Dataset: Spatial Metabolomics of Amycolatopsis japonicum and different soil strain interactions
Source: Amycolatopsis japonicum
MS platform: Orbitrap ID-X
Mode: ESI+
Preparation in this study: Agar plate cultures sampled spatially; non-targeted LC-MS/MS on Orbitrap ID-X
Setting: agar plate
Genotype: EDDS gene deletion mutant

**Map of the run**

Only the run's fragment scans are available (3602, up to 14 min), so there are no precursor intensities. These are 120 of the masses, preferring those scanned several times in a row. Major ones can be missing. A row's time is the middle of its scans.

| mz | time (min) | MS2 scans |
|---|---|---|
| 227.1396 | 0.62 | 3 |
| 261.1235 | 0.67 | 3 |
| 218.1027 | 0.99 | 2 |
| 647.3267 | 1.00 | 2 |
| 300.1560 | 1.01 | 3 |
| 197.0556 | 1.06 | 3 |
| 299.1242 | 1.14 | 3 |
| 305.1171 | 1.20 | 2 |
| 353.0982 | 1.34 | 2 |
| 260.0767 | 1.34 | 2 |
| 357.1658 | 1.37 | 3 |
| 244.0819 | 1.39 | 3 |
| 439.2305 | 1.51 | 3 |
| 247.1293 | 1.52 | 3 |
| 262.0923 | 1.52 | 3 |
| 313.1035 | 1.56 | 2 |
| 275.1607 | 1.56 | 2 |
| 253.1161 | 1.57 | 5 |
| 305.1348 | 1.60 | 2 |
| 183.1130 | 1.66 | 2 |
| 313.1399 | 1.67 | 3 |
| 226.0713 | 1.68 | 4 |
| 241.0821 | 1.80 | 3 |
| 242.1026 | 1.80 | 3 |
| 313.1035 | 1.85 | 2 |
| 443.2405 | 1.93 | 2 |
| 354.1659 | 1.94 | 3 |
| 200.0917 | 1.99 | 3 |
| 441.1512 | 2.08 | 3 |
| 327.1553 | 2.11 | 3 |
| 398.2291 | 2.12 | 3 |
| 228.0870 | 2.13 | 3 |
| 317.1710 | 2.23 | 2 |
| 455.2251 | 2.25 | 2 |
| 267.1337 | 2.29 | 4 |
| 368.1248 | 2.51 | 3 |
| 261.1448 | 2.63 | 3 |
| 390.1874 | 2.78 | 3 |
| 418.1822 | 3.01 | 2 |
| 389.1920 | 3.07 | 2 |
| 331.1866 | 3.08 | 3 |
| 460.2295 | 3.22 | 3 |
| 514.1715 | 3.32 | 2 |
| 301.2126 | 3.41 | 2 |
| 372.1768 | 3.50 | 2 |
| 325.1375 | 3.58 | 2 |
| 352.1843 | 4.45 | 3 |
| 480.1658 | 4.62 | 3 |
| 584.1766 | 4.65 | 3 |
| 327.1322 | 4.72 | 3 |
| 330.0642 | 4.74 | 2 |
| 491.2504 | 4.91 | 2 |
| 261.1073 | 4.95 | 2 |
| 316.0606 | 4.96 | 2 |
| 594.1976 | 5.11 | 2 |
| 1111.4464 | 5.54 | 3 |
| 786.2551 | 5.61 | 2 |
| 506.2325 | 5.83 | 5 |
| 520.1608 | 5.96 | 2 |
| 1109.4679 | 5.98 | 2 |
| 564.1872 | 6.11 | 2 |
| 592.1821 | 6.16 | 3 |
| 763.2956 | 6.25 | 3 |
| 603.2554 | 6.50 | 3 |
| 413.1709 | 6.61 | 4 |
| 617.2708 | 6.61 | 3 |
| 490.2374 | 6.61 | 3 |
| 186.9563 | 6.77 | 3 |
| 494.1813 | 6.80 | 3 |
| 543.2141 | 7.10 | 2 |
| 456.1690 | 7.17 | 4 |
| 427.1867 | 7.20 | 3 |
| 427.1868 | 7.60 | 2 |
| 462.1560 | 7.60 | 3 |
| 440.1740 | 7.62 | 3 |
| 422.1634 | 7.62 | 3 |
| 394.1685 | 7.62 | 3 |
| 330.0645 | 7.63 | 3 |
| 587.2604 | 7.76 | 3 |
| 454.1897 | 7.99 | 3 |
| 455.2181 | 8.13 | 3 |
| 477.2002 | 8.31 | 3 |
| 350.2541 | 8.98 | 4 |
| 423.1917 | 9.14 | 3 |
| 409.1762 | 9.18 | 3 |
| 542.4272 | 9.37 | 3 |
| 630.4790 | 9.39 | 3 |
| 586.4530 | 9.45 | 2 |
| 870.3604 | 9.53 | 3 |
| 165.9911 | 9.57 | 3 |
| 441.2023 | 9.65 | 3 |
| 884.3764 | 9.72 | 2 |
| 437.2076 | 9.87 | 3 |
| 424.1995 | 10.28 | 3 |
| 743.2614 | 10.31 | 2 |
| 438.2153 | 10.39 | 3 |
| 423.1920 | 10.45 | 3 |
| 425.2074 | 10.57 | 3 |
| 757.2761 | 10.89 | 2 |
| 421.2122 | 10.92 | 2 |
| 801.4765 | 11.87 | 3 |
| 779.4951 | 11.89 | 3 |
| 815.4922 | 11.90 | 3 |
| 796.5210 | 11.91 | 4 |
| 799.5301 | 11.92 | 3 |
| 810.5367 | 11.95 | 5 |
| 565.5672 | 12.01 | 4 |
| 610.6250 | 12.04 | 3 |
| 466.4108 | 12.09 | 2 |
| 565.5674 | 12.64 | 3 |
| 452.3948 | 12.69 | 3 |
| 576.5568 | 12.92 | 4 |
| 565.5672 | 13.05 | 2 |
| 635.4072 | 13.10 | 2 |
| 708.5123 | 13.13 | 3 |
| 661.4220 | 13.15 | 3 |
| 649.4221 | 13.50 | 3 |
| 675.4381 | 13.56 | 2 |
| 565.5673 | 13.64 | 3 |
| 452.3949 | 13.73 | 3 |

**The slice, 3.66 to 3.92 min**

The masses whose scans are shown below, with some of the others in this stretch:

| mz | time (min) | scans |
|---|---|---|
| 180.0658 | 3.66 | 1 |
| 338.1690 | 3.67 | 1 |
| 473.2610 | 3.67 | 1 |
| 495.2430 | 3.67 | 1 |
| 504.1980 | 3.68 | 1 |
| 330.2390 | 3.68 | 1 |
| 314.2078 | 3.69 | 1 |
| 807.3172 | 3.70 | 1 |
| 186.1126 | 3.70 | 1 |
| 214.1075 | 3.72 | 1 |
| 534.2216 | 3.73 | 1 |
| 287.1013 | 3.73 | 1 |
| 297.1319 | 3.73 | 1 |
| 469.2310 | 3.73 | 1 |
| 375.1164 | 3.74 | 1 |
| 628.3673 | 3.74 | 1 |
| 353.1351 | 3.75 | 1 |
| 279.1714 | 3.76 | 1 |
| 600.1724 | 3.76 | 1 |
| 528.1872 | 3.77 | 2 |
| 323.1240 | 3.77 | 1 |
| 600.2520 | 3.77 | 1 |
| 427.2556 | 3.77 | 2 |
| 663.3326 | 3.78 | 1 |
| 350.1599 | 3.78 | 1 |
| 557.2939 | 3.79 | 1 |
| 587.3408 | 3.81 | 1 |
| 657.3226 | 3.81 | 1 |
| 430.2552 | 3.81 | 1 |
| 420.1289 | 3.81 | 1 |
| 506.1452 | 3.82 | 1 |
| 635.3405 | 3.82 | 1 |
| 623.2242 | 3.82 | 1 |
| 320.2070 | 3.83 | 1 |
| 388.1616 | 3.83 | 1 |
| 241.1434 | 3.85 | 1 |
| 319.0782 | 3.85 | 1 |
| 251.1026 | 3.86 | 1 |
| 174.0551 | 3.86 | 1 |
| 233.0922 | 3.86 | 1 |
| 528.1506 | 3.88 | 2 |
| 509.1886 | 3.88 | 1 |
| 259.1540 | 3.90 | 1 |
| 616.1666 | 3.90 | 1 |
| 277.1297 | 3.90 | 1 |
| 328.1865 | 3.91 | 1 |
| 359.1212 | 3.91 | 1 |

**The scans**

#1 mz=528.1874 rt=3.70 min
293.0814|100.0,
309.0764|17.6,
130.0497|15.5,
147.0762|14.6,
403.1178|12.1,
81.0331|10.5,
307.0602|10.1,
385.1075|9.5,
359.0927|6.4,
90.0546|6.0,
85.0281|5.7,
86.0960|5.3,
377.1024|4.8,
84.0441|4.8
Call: Ion formula probably C27H30NO10+. Estimated probability 0.51.
Assigned peaks: 403.1178 = C24H19O6+ | 385.1075 = C24H17O5+ | 377.1024 = C22H17O6+ | 309.0764 = C18H13O5+ | 307.0602 = C18H11O5+ | 293.0814 = C18H13O4+ | 130.0497 = C5H8NO3+ | 90.0546 = C3H8NO2+ | 86.0960 = C5H12N+ | 85.0281 = C4H5O2+ | 84.0441 = C4H6NO+ | 81.0331 = C5H5O+

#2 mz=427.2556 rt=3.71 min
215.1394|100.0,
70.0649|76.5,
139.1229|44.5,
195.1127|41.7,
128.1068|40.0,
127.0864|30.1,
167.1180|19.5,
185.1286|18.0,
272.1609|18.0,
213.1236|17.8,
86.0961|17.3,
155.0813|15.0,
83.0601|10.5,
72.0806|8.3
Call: Ion C20H35N4O6+, likely [M+H]+ of C20H34N4O6; structure open. Estimated probability 0.88. Class: Polypeptides.
Possible structures for C20H34N4O6 [M+H]+ (probability): CC(=O)NC(CC(C)C)C(=O)NCC(=O)N1CCCC1C(=O)NC(C(=O)O)C(C)C (in silico): 12% | something else: 88%
Assigned peaks: 272.1609 = C12H22N3O4+ | 215.1394 = C10H19N2O3+ | 213.1236 = C10H17N2O3+ | 195.1127 = C10H15N2O2+ | 185.1286 = C9H17N2O2+ | 167.1180 = C9H15N2O+ | 155.0813 = C7H11N2O2+ | 139.1229 = C8H15N2+ | 128.1068 = C7H14NO+ | 127.0864 = C6H11N2O+ | 86.0961 = C5H12N+ | 83.0601 = C4H7N2+ | 72.0806 = C4H10N+ | 70.0649 = C4H8N+

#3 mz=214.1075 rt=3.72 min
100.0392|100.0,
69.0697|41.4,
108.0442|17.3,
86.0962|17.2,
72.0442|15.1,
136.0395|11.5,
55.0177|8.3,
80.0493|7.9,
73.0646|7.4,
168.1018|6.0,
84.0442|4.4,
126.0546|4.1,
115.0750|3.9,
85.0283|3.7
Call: Tentatively 2-(3-carboxypropanoylamino)-3-methylpentanoic acid, CCC(C)C(NC(=O)CCC(=O)O)C(=O)O or a related isomer (C10H17NO5, [M+H-H2O]+). Estimated probability 0.63. Class: Carboxylic acids and derivatives.
Assigned peaks: 168.1018 = C9H14NO2+ (loss of CH2O2) | 136.0395 = C7H6NO2+ | 126.0546 = C6H8NO2+ (loss of C4H8O2) | 108.0442 = C6H6NO+ | 100.0392 = C4H6NO2+ | 86.0962 = C5H12N+ | 84.0442 = C4H6NO+ | 80.0493 = C5H6N+ | 73.0646 = C4H9O+ | 72.0442 = C3H6NO+ | 69.0697 = C5H9+ | 55.0177 = C3H3O+

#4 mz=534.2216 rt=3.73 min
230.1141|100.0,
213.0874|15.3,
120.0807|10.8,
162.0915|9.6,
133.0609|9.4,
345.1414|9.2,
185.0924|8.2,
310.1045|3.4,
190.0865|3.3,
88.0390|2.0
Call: Small ions: 120.0807 C8H10N+. Formula candidates: C27H33N3NaO7+, score 0.17. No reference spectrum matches.

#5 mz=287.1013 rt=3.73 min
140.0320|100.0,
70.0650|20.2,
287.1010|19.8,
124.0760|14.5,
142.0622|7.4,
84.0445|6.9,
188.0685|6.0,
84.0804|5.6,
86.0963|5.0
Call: Small ions: 124.0760 C7H10NO+, 86.0963 C5H12N+, 84.0804 C5H10N+, 84.0445 C4H6NO+, 70.0650 C4H8N+. Often a marker: 70.0650 (proline immonium); isomers are possible. No formula scored well. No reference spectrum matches.

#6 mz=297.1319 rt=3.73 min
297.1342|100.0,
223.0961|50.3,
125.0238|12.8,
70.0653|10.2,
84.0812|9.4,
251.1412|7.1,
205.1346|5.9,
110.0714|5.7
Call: Small ions: 125.0238 C6H5O3+, 110.0714 C5H8N3+, 84.0812 C5H10N+, 70.0653 C4H8N+. Often a marker: 84.0812 (lysine or pipecolate immonium), 70.0653 (proline immonium); isomers are possible. No formula scored well. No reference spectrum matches.

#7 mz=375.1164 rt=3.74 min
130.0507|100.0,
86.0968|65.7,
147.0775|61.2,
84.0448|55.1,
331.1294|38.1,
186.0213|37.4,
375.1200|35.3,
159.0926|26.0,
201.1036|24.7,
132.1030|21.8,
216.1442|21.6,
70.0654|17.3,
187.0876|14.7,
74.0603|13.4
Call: The ion is C16H20N2NaO7+. Estimated probability 0.94. Class: Carboxylic acids and derivatives. This ion alone may not settle the call.
Assigned peaks: 375.1200 = C16H20N2NaO7+ precursor | 159.0926 = C10H11N2+ | 147.0775 = C8H12NaO+ | 130.0507 = C5H8NO3+ | 86.0968 = C5H12N+ | 84.0448 = C4H6NO+ | 74.0603 = C3H8NO+ | 70.0654 = C4H8N+

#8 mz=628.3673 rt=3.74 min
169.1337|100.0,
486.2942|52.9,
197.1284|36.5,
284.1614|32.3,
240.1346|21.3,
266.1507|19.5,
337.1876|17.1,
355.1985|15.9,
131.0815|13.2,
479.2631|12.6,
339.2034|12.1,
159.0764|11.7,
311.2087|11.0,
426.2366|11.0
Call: Tentatively desmethylenylnocardamine, O=C1CCC(=O)N(O)CCCCCNC(=O)CCC(=O)N(O)CCCCNC(=O)CCC(=O)N(O)CCCCCN1 (C26H46N6O9, [M+CH3CN+H]+). This ion alone may not settle the call. Estimated probability 0.50.
Assigned peaks: 426.2366 = C21H34N2O7+• | 355.1985 = C16H27N4O5+ | 339.2034 = C16H27N4O4+ | 337.1876 = C16H25N4O4+ | 284.1614 = C14H18N7+ | 266.1507 = C13H20N3O3+ | 240.1346 = C11H18N3O3+ | 197.1284 = C10H17N2O2+ | 169.1337 = C9H17N2O+ | 159.0764 = C6H11N2O3+ | 131.0815 = C5H11N2O2+

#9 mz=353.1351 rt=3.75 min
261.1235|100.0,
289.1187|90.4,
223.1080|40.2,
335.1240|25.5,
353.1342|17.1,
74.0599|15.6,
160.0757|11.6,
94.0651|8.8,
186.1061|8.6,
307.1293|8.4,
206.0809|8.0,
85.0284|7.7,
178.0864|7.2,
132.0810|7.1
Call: Ion C16H21N2O7+, likely [M+H]+ of C16H20N2O7; structure open. Estimated probability 0.74. Class: Carboxylic acids and derivatives.
Assigned peaks: 353.1342 = C16H21N2O7+ precursor | 335.1240 = C16H19N2O6+ (loss of H2O) | 307.1293 = C15H19N2O5+ (loss of CH2O2) | 289.1187 = C15H17N2O4+ (loss of CH2O2 + H2O) | 261.1235 = C14H17N2O3+ (loss of C2H4O4) | 223.1080 = C11H15N2O3+ | 206.0809 = C11H12NO3+ | 178.0864 = C10H12NO2+ | 160.0757 = C10H10NO+ | 132.0810 = C9H10N+ | 94.0651 = C6H8N+ | 85.0284 = C4H5O2+ | 74.0599 = C3H8NO+

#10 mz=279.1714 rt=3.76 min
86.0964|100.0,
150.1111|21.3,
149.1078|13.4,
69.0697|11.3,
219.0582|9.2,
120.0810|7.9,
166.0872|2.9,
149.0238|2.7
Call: Tentatively H-Ile-Phe, CCC(C)C(N)C(=O)NC(Cc1ccccc1)C(=O)O or a related isomer (C15H22N2O3, [M+H]+). Estimated probability 0.66. Class: Carboxylic acids and derivatives.
Possible structures for C15H22N2O3 [M+H]+ (probability): H-Ile-Phe, CCC(C)C(N)C(=O)NC(Cc1ccccc1)C(=O)O: 37% | something else: 63%
Assigned peaks: 149.1078 = C9H13N2+ | 120.0810 = C8H10N+ | 86.0964 = C5H12N+ | 69.0697 = C5H9+

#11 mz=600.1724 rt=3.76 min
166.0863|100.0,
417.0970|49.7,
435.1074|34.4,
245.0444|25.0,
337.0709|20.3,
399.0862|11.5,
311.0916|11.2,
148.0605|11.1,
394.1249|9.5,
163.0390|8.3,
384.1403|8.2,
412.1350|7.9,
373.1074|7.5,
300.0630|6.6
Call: Formula candidates: C29H30NO13+, score 0.67. Assuming C29H30NO13+: fragments: 435.1074 C24H19O8+, 417.0970 C24H17O7+, 373.1074 C23H17O5+, 337.0709 C19H13O6+, 311.0916 C18H15O5+, 245.0444 C13H9O5+, 166.0863 C9H12NO2+, 163.0390 C9H7O3+. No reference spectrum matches.

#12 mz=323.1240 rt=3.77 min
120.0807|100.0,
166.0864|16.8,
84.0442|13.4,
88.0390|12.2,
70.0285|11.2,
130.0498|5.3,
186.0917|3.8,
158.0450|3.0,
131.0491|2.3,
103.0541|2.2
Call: Ion C15H19N2O6+, likely [M+H]+ of C15H18N2O6; structure open. Estimated probability 0.97. Class: Carboxylic acids and derivatives.
Possible structures for C15H18N2O6 [M+H]+ (probability): CC(=O)NC(CC(=O)O)C(=O)NC(Cc1ccccc1)C(=O)O (in silico): 21% | something else: 79%
Assigned peaks: 166.0864 = C9H12NO2+ | 130.0498 = C5H8NO3+ | 120.0807 = C8H10N+ | 88.0390 = C3H6NO2+ | 84.0442 = C4H6NO+ | 70.0285 = C3H4NO+

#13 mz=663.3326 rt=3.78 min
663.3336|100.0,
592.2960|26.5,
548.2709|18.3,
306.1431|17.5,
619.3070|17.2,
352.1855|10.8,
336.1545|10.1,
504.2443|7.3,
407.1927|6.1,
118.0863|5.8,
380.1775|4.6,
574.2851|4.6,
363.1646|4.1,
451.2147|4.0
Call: Small ions: 118.0863 C5H12NO2+. No formula scored well. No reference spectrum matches.

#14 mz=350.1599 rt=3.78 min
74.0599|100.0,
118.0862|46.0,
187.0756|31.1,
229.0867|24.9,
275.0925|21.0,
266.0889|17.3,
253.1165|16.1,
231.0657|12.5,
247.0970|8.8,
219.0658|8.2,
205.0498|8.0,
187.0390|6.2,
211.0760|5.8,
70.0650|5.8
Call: Ion formula probably C18H24NO6+. Estimated probability 0.51.
Assigned peaks: 247.0970 = C14H15O4+ | 231.0657 = C13H11O4+ | 229.0867 = C14H13O3+ | 219.0658 = C12H11O4+ | 205.0498 = C11H9O4+ | 187.0756 = C12H11O2+ | 187.0390 = C11H7O3+ | 118.0862 = C5H12NO2+ | 74.0599 = C3H8NO+ | 70.0650 = C4H8N+

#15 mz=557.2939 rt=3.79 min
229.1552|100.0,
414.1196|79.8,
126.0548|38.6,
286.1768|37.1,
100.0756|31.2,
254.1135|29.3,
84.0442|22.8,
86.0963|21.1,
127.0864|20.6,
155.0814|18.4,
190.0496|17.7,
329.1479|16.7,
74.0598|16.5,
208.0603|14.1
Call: Small ions: 155.0814 C7H11N2O2+, 127.0864 C6H11N2O+, 126.0548 C6H8NO2+, 100.0756 C5H10NO+, 86.0963 C5H12N+, 84.0442 C4H6NO+, 74.0598 C3H8NO+. Often a marker: 86.0963 (leucine or isoleucine immonium), 84.0442 (glutamate or glutamine fragment); isomers are possible. No formula scored well. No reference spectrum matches.

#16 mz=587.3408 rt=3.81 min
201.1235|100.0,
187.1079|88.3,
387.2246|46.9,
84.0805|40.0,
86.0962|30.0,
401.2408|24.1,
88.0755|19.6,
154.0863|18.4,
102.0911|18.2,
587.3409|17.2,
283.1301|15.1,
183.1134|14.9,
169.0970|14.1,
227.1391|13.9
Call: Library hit: desmethylenylnocardamine; C26H46N6O9; [M+H]+; O=C1CCC(=O)N(O)CCCCCNC(=O)CCC(=O)N(O)CCCCNC(=O)CCC(=O)N(O)CCCCCN1. Compound class: Macrolactams.
Assigned peaks: 587.3409 = C26H47N6O9+ precursor | 401.2408 = C20H35NO7+• | 387.2246 = C17H31N4O6+ | 283.1301 = C14H15N6O+ | 201.1235 = C9H17N2O3+ | 187.1079 = C8H15N2O3+ | 183.1134 = C9H15N2O2+ | 169.0970 = C8H13N2O2+ | 154.0863 = C8H12NO2+ | 102.0911 = C5H12NO+ | 88.0755 = C4H10NO+ | 84.0805 = C5H10N+

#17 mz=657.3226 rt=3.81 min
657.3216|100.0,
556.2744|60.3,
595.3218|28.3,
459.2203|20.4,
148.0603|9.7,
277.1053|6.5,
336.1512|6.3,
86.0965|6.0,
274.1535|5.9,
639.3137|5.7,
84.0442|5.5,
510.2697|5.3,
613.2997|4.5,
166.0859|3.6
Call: Ion C30H46N6NaO9+, likely [M+Na]+ of C30H46N6O9; structure open. Estimated probability 0.95. Class: Polypeptides.
Possible structures for C30H46N6O9 [M+Na]+ (probability): CC(C)CC(NC(=O)C1CCCN1C(=O)C1CCC(=O)N1)C(=O)N1CCCC1C(=O)N1CCCC1C(=O)NC(C(=O)O)C(C)O (in silico): 13% | CCC(C)C(NC(=O)C1CCCN1C(=O)C1CCC(=O)N1)C(=O)N1CCCC1C(=O)N1CCCC1C(=O)NC(C(=O)O)C(C)O (in silico): 7% | something else: 80%
Assigned peaks: 657.3216 = C30H46N6NaO9+ precursor | 595.3218 = C29H44N6NaO6+ (loss of CH2O3) | 556.2744 = C26H39N5NaO7+ | 336.1512 = C11H22N5O7+ | 166.0859 = C9H12NO2+ | 86.0965 = C5H12N+ | 84.0442 = C4H6NO+

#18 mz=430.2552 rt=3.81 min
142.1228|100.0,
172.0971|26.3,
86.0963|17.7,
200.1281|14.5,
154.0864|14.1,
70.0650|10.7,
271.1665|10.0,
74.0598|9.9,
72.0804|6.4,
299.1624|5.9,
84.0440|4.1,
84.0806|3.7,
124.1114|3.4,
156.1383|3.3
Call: Formula candidates: C20H36N3O7+, score 0.55. Top candidate: [M+H]+ of C20H35N3O7. Assuming C20H36N3O7+: assigned ions: 200.1281 C10H18NO3+, 172.0971 C8H14NO3+, 154.0864 C8H12NO2+, 142.1228 C8H16NO+, 86.0963 C5H12N+, 84.0440 C4H6NO+, 74.0598 C3H8NO+, 72.0804 C4H10N+, 70.0650 C4H8N+. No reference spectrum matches.

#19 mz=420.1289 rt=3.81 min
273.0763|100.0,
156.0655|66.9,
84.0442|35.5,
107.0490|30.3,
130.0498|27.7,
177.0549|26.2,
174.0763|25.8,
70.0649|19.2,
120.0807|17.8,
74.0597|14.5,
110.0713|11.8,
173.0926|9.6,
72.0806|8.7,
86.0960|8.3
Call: Level 4: C20H22NO9+.
Assigned peaks: 273.0763 = C15H13O5+ | 177.0549 = C10H9O3+ | 174.0763 = C7H12NO4+ | 156.0655 = C7H10NO3+ | 130.0498 = C5H8NO3+ | 120.0807 = C8H10N+ | 107.0490 = C7H7O+ | 86.0960 = C5H12N+ | 84.0442 = C4H6NO+ | 74.0597 = C3H8NO+ | 72.0806 = C4H10N+ | 70.0649 = C4H8N+

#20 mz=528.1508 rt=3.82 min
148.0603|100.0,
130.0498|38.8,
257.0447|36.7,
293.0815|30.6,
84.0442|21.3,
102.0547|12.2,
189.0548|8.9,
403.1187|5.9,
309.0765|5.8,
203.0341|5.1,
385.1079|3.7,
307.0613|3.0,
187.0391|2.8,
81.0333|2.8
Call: Formula candidates: C26H26NO11+, score 0.84. Assuming C26H26NO11+: assigned product ions: 403.1187 C24H19O6+, 309.0765 C18H13O5+, 293.0815 C18H13O4+, 257.0447 C14H9O5+, 203.0341 C11H7O4+, 189.0548 C11H9O3+, 148.0603 C5H10NO4+, 130.0498 C5H8NO3+, 102.0547 C4H8NO2+, 84.0442 C4H6NO+. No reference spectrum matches.

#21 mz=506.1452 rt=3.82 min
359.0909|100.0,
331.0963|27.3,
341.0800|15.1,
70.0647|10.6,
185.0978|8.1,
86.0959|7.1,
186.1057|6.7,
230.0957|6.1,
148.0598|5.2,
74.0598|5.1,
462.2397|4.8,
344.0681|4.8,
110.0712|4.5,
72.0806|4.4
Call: Ion formula probably C22H29NNaO9S+. This ion alone may not settle the call.

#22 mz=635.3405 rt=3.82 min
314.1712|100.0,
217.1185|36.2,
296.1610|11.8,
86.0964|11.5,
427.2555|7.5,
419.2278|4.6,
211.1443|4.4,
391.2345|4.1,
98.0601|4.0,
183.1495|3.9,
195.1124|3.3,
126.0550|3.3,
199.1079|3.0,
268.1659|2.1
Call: Comes out with scan 17, and the two masses fit one molecule, C30H46N6O9, as [M+Na]+ there and [M+H]+ here. That would make the ion C30H47N6O9+.
Possible structures for C30H46N6O9 [M+H]+ (probability): CC(C)CC(NC(=O)C1CCCN1C(=O)C1CCC(=O)N1)C(=O)N1CCCC1C(=O)N1CCCC1C(=O)NC(C(=O)O)C(C)O (in silico): 13% | CCC(C)C(NC(=O)C1CCCN1C(=O)C1CCC(=O)N1)C(=O)N1CCCC1C(=O)N1CCCC1C(=O)NC(C(=O)O)C(C)O (in silico): 3% | something else: 84%
Assigned peaks: 427.2555 = C20H35N4O6+ | 391.2345 = C20H31N4O4+ | 314.1712 = C14H24N3O5+ | 296.1610 = C14H22N3O4+ | 217.1185 = C9H17N2O4+ | 211.1443 = C11H19N2O2+ | 86.0964 = C5H12N+

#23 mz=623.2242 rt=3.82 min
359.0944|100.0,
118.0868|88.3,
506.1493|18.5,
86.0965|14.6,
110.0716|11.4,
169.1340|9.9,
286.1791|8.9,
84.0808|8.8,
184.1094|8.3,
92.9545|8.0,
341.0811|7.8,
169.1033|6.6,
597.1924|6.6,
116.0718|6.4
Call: Small ions: 169.1340 C9H17N2O+, 110.0716 C5H8N3+, 86.0965 C5H12N+, 84.0808 C5H10N+. No formula scored well. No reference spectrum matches.

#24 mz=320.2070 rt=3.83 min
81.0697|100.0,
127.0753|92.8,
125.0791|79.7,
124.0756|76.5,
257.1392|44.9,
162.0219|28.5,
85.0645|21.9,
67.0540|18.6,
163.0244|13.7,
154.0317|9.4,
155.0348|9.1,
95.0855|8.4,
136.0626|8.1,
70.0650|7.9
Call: Ion formula probably C15H30NO6+. Estimated probability 0.64.
Assigned peaks: 257.1392 = C13H21O5+ | 155.0348 = C7H7O4+ | 127.0753 = C7H11O2+ | 124.0756 = C7H10NO+ | 95.0855 = C7H11+ | 85.0645 = C5H9O+ | 81.0697 = C6H9+ | 70.0650 = C4H8N+ | 67.0540 = C5H7+

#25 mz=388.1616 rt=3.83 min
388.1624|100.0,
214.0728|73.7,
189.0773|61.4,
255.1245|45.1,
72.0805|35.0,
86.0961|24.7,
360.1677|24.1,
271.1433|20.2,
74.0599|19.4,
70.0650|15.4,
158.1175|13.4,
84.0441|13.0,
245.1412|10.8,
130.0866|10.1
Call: Ion formula probably C18H22N5O5+. Estimated probability 0.60.
Possible structures for C18H21N5O5 [M+H]+ (probability): CCN1CCN2c3ccc([N+](=O)[O-])cc3CC3(C(=O)NC(=O)N(C)C3=O)C2C1: 14% | something else: 86%
Assigned peaks: 388.1624 = C18H22N5O5+ precursor | 360.1677 = C17H22N5O4+ (loss of CO) | 271.1433 = C16H19N2O2+ | 255.1245 = C14H15N4O+ | 245.1412 = C15H19NO2+• | 214.0728 = C10H8N5O+ | 189.0773 = C9H9N4O+ | 158.1175 = C8H16NO2+ | 130.0866 = C6H12NO2+ | 86.0961 = C5H12N+ | 84.0441 = C4H6NO+ | 74.0599 = C3H8NO+ | 72.0805 = C4H10N+ | 70.0650 = C4H8N+

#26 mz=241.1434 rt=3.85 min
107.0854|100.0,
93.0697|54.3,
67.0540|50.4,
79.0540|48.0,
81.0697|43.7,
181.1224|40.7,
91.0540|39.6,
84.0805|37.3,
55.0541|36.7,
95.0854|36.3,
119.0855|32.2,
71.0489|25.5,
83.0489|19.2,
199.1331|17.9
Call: Precursor loses C2H2O to 199.1331, C2H4O2 to 181.1224, C6H10O4 to 95.0854. Small ions: 119.0855 C9H11+, 107.0854 C8H11+, 95.0854 C7H11+, 93.0697 C7H9+, 91.0540 C7H7+, 84.0805 C5H10N+, 83.0489 C5H7O+, 81.0697 C6H9+, 79.0540 C6H7+, 71.0489 C4H7O+, 67.0540 C5H7+, 55.0541 C4H7+. Often a marker: 91.0540 (benzyl or tropylium), 84.0805 (lysine or pipecolate immonium); isomers are possible. No formula scored well. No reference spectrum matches.

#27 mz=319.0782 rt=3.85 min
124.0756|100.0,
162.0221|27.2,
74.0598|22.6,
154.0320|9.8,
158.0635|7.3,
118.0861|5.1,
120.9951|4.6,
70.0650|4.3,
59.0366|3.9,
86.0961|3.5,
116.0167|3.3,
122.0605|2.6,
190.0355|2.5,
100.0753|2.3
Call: Formula candidates: C12H19N2O4S2+, score 0.63. Top candidate: [M+H]+ of C12H18N2O4S2. Assuming C12H19N2O4S2+: fragment formulas: 162.0221 C5H8NO3S+, 158.0635 C7H12NOS+, 154.0320 C7H8NOS+, 124.0756 C7H10NO+, 120.9951 C3H5O3S+, 118.0861 C5H12NO2+, 74.0598 C3H8NO+, 70.0650 C4H8N+. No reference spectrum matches.

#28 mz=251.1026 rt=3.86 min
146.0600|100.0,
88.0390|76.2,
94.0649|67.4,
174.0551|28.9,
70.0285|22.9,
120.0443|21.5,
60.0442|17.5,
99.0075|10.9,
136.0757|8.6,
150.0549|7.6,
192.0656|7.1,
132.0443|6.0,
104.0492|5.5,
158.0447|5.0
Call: [M+H]+ of C12H14N2O4; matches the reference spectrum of CC(=O)NC(CC(=O)c1ccccc1N)C(=O)O.
Assigned peaks: 192.0656 = C10H10NO3+ (piece *C(CC(=O)c1ccccc1N)C(=O)O) | 174.0551 = C10H8NO2+ (loss of C2H7NO2) | 158.0447 = C6H8NO4+ (piece *C(=O)CC(NC(C)=O)C(=O)O) | 150.0549 = C8H8NO2+ | 146.0600 = C9H8NO+ | 136.0757 = C8H10NO+ (piece *CC(=O)c1ccccc1N) | 132.0443 = C8H6NO+ | 120.0443 = C7H6NO+ (piece *C(=O)c1ccccc1N) | 104.0492 = C7H6N+ | 99.0075 = C4H3O3+ | 94.0649 = C6H8N+ (piece *c1ccccc1N) | 88.0390 = C3H6NO2+ | 70.0285 = C3H4NO+ | 60.0442 = C2H6NO+

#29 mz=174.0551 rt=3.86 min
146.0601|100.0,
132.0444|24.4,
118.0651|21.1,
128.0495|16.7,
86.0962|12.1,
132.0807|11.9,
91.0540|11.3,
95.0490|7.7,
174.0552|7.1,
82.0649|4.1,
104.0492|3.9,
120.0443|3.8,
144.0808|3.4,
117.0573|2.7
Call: The ion is C10H8NO2+. Possibly formed in the source. Estimated probability 1.00.
Assigned peaks: 174.0552 = C10H8NO2+ precursor | 146.0601 = C9H8NO+ (loss of CO) | 132.0444 = C8H6NO+ (loss of C2H2O) | 128.0495 = C9H6N+ (loss of CH2O2) | 118.0651 = C8H8N+ (loss of C2O2) | 91.0540 = C7H7+ (loss of C3HNO2)

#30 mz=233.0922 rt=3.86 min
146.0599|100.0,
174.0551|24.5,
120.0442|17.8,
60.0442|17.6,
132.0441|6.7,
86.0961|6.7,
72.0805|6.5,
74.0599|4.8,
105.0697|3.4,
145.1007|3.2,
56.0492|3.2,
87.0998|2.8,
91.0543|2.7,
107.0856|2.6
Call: Appears at about the same time as scan 28, and the two masses fit one molecule, C12H14N2O4, as [M+H]+ there and [M+H-H2O]+ here. The ion is then C12H13N2O3+.
Assigned peaks: 174.0551 = C10H8NO2+ (loss of C2H5NO) | 146.0599 = C9H8NO+ (loss of C3H5NO2) | 132.0441 = C8H6NO+ | 120.0442 = C7H6NO+ | 74.0599 = C3H8NO+ | 60.0442 = C2H6NO+

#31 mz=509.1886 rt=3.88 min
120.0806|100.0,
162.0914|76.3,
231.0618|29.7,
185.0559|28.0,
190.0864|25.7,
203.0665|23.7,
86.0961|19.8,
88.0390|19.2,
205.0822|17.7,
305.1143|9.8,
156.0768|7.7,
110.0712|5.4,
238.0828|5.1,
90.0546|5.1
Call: Small ions: 156.0768 C6H10N3O2+, 120.0806 C8H10N+, 110.0712 C5H8N3+, 90.0546 C3H8NO2+, 88.0390 C3H6NO2+, 86.0961 C5H12N+. Often a marker: 120.0806 (phenylalanine immonium), 86.0961 (leucine or isoleucine immonium); isomers are possible. No formula scored well. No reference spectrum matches.

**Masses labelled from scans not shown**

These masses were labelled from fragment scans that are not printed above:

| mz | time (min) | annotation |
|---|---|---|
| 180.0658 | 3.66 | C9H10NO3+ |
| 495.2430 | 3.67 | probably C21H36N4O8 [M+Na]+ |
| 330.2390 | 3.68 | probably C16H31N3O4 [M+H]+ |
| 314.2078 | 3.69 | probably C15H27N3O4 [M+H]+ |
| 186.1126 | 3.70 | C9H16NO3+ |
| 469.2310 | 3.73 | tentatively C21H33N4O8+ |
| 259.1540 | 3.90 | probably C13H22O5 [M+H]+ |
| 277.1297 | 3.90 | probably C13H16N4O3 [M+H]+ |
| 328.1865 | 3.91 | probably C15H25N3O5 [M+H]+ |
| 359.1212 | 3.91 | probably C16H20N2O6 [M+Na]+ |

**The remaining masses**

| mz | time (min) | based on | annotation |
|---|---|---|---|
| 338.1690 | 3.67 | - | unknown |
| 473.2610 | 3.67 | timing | probably [M+H]+ of the molecule that gives 495.2430 (C21H36N4O8) |
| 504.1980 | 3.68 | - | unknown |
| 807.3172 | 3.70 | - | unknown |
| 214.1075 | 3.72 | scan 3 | tentatively 2-(3-carboxypropanoylamino)-3-methylpentanoic acid or an isomer, C10H17NO5 [M+H-H2O]+ |
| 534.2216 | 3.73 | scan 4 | unknown |
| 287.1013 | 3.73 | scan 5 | unknown |
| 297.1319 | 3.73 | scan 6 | unknown |
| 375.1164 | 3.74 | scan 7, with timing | probably [M+Na]+ of the molecule that gives 353.1351 (C16H20N2O7) |
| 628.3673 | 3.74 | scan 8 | tentatively desmethylenylnocardamine, C26H46N6O9 [M+CH3CN+H]+ |
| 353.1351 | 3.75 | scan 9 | probably C16H20N2O7 [M+H]+ |
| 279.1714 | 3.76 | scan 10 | tentatively H-Ile-Phe or an isomer, C15H22N2O3 [M+H]+ |
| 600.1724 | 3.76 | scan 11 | unknown |
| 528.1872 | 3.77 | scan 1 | tentatively C27H30NO10+ |
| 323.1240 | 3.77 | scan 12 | probably C15H18N2O6 [M+H]+ |
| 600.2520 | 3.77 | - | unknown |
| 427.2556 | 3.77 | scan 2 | probably C20H34N4O6 [M+H]+ |
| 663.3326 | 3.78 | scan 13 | unknown |
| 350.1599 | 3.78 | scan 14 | tentatively C18H24NO6+ |
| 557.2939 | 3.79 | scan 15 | unknown |
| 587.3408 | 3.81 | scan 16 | putatively desmethylenylnocardamine, C26H46N6O9 [M+H]+ |
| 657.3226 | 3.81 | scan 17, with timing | probably [M+Na]+ of the molecule that gives 635.3405 (C30H46N6O9) |
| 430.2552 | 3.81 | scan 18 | unknown |
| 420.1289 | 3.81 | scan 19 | C20H22NO9+ |
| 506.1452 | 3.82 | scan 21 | tentatively C22H29NNaO9S+ |
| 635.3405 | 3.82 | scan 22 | probably C30H46N6O9 [M+H]+ |
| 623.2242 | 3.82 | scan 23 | unknown |
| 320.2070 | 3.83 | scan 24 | tentatively C15H30NO6+ |
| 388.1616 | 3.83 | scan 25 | tentatively C18H22N5O5+ |
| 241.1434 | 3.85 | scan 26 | unknown |
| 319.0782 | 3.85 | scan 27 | unknown |
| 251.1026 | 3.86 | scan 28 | putatively CC(=O)NC(CC(=O)c1ccccc1N)C(=O)O, C12H14N2O4 [M+H]+ |
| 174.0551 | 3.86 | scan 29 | C10H8NO2+ |
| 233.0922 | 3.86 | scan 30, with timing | probably [M+H-H2O]+ of the molecule that gives 251.1026 (putatively CC(=O)NC(CC(=O)c1ccccc1N)C(=O)O) |
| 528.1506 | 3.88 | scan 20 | unknown |
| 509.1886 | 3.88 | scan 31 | unknown |
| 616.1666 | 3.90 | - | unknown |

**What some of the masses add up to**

- At 3.67 min, 2 masses probably come from one molecule, C21H36N4O8: 495.2430 [M+Na]+ and 473.2610 [M+H]+.
- At 3.75 min, 2 masses probably come from one molecule, C16H20N2O7: 353.1351 [M+H]+ and 375.1164 [M+Na]+.
- At 3.82 min, 2 masses probably come from one molecule, C30H46N6O9: 635.3405 [M+H]+ and 657.3226 [M+Na]+.
- At 3.86 min, 2 masses probably come from one molecule, putatively CC(=O)NC(CC(=O)c1ccccc1N)C(=O)O (C12H14N2O4): 251.1026 [M+H]+ and 233.0922 [M+H-H2O]+.